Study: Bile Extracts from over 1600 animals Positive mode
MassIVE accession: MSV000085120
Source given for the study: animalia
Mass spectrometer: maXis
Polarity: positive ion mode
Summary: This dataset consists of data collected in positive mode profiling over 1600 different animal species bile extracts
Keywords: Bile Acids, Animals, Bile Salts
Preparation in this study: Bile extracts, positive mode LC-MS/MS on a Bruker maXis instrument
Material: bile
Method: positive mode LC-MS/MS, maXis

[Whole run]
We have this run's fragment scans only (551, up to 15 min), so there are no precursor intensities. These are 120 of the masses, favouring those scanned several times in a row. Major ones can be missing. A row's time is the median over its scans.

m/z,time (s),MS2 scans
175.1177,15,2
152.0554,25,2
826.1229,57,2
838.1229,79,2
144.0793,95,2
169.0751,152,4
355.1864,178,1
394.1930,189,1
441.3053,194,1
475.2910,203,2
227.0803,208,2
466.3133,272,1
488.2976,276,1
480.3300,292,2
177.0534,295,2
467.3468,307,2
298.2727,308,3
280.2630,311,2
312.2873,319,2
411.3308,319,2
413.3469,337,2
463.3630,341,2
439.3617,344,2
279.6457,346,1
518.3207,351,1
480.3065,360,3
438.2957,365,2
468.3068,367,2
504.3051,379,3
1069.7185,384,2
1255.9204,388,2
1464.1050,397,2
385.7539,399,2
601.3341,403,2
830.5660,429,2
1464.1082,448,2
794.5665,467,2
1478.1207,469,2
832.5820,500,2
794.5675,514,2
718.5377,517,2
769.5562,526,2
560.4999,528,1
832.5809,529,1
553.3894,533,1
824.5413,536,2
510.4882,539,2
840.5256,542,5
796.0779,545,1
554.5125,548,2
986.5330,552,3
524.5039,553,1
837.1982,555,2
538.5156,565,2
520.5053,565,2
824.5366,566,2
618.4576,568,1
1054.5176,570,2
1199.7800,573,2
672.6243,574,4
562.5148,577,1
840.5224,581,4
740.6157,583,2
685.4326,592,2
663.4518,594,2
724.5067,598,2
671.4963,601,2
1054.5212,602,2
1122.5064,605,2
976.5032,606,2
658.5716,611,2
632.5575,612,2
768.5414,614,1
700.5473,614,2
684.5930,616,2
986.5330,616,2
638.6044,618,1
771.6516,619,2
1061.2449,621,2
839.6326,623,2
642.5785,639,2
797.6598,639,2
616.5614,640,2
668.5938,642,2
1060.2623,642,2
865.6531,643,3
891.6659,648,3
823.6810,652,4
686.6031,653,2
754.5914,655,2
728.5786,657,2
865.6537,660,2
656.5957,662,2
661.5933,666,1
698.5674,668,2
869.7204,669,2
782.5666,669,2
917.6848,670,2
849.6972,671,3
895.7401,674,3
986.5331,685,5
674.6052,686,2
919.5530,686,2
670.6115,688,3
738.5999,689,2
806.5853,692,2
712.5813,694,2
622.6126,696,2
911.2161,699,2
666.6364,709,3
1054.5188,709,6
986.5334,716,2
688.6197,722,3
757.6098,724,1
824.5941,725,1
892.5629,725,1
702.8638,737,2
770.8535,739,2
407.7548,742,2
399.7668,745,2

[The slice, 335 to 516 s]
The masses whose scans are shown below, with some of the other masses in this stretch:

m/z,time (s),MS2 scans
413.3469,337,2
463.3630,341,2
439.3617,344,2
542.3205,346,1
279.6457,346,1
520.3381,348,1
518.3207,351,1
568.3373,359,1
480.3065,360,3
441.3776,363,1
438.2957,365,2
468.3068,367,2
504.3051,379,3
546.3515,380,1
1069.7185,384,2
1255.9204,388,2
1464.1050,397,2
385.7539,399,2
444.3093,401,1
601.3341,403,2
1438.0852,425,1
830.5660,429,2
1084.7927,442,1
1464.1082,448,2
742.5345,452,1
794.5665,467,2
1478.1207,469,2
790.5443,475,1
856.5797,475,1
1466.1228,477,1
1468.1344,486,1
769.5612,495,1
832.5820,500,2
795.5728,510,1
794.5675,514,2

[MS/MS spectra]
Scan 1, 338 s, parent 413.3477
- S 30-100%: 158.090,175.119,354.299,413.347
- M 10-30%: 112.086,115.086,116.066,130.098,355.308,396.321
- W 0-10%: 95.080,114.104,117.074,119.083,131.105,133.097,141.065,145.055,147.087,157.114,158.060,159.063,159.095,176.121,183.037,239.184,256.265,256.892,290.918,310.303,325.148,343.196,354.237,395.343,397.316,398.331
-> Tentative: C16:0 N-Acyl Arginine (C22H44N4O3, [M+H]+), CCCCCCCCCCCCCCCC(=O)NC(CCCN=C(N)N)C(=O)O, or a close isomer. Chain isomers are possible.

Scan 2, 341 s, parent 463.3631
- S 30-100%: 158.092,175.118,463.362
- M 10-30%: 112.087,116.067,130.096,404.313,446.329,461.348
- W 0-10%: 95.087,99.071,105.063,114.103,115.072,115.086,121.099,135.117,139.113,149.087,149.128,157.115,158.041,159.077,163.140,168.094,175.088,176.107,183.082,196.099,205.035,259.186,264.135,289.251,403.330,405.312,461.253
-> Likely formula C26H46N4O3 ([M+H]+, ion C26H47N4O3+).

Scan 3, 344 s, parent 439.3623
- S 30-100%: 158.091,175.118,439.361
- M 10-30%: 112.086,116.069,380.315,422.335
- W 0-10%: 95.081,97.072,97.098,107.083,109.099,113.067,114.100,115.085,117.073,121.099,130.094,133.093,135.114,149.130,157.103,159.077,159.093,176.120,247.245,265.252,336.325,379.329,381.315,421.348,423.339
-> Likely formula C24H46N4O3 ([M+H]+, ion C24H47N4O3+). Likely class: Carboxylic acids and derivatives.

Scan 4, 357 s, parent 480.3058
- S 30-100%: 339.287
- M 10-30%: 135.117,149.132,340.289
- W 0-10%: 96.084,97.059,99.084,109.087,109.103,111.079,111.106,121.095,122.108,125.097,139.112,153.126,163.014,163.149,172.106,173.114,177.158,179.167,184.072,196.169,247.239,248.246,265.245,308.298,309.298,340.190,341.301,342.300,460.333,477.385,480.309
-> Composition C23H47NO7P+; not identified further.

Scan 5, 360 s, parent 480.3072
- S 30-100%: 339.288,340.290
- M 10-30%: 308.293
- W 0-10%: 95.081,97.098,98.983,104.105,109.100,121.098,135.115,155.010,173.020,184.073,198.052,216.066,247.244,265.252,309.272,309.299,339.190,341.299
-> Composition C23H47NO7P+; not identified further.

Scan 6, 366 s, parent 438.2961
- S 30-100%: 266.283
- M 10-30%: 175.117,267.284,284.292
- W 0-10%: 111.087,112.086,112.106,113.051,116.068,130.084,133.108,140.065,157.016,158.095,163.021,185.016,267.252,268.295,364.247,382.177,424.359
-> Likely the lipid LPE O-16:1 (C21H44NO6P, [M+H]+). This scan alone may not settle the call.

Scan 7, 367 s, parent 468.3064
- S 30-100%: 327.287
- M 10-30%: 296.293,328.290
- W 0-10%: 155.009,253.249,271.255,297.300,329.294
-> LPE 17:0, C22H46NO7P, [M+H]+; lysophosphatidylethanolamine by its class-specific fragments. Branching and the place of the chain on the backbone are not determined.

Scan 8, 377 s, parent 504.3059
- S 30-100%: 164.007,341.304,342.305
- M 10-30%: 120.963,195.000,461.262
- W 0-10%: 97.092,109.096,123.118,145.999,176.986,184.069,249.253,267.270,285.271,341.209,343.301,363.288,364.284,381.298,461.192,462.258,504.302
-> Likely the lipid LPE 18:0 (C23H48NO7P, [M+Na]+).

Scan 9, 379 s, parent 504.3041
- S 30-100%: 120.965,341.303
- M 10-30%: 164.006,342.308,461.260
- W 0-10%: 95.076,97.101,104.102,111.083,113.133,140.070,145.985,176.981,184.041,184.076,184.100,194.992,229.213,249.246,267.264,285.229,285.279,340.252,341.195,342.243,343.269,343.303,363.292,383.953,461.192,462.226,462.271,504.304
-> Likely the lipid LPE 18:0 (C23H48NO7P, [M+Na]+).

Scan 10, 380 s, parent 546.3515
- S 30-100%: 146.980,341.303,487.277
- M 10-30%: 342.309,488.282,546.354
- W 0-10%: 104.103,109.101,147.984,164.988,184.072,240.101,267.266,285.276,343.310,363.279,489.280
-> Likely the lipid LPC 18:0 (C26H54NO7P, [M+Na]+).

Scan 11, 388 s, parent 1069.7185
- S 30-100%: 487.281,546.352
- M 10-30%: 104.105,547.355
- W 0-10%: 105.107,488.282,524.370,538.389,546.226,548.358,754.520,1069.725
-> Elutes with scan 10, and the two masses fit one molecule, C26H54NO7P, as [M+Na]+ there and [2M+Na]+ here. So this ion is probably C52H108N2NaO14P2+.

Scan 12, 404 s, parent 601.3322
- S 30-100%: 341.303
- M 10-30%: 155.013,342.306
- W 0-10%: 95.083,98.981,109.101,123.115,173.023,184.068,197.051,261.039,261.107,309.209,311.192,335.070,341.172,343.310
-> Likely the lipid LPI 18:0 (C27H53O12P, [M+H]+).

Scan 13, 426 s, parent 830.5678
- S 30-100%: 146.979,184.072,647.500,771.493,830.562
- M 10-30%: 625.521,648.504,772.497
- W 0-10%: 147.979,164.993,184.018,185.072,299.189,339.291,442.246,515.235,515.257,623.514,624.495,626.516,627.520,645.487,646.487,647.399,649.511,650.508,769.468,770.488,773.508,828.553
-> Composition C46H82NNaO8P+; not identified further. Likely class: Glycerophospholipids.

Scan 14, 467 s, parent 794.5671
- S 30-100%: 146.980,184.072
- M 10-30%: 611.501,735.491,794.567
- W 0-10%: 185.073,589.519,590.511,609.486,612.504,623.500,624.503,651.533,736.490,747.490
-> Likely formula C45H80NO8P ([M+H]+, ion C45H81NO8P+). This scan alone may not settle the call.

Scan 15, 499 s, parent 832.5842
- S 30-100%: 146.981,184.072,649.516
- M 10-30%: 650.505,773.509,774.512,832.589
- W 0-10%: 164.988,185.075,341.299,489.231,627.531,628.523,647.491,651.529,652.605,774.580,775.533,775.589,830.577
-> Best ion formula, uncertain: C46H84NNaO8P+.

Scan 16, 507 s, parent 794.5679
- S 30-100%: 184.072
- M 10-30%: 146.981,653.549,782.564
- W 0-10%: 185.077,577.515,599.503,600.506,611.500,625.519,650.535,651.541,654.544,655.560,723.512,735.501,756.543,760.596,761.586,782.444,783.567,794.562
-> Composition C45H81NO8P+; not identified further.

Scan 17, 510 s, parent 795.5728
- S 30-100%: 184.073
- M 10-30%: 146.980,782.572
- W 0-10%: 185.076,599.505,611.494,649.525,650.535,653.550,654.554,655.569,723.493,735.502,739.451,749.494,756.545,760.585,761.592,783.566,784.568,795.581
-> Best ion formula, uncertain: C45H81NO8P+.

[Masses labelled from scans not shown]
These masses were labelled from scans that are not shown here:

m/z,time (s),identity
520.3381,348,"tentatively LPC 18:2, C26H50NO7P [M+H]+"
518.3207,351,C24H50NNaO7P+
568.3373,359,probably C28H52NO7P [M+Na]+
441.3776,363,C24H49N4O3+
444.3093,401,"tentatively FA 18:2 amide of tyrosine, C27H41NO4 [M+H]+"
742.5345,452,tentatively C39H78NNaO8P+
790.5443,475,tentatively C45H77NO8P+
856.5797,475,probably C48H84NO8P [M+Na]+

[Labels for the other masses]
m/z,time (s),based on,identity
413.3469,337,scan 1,"tentatively C16:0 N-Acyl Arginine or an isomer, C22H44N4O3 [M+H]+"
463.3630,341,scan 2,probably C26H46N4O3 [M+H]+
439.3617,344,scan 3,probably C24H46N4O3 [M+H]+
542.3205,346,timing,probably [M+Na]+ of the molecule that gives 520.3381 (tentatively LPC 18:2)
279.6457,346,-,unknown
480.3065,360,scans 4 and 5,C23H47NO7P+
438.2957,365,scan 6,"likely LPE O-16:1, C21H44NO6P [M+H]+"
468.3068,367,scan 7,"LPE 17:0, C22H46NO7P [M+H]+"
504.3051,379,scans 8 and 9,"likely LPE 18:0, C23H48NO7P [M+Na]+"
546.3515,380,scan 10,"likely LPC 18:0, C26H54NO7P [M+Na]+"
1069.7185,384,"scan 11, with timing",probably [2M+Na]+ of the molecule that gives 546.3515 (likely LPC 18:0)
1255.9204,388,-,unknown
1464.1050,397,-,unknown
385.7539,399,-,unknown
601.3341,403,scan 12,"likely LPI 18:0, C27H53O12P [M+H]+"
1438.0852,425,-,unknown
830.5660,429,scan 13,C46H82NNaO8P+
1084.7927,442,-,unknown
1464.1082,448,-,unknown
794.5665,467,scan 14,probably C45H80NO8P [M+H]+
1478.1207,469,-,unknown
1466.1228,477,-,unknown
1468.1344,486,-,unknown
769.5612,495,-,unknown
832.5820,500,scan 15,tentatively C46H84NNaO8P+
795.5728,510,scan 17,perhaps an isotope peak of C45H81NO8P+
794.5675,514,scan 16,C45H81NO8P+

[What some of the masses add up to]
- At 348 s, 2 masses probably come from one molecule, tentatively LPC 18:2 (C26H50NO7P): 520.3381 [M+H]+ and 542.3205 [M+Na]+.
- At 380 s, 2 masses probably come from one molecule, likely LPC 18:0 (C26H54NO7P): 546.3515 [M+Na]+ and 1069.7185 [2M+Na]+.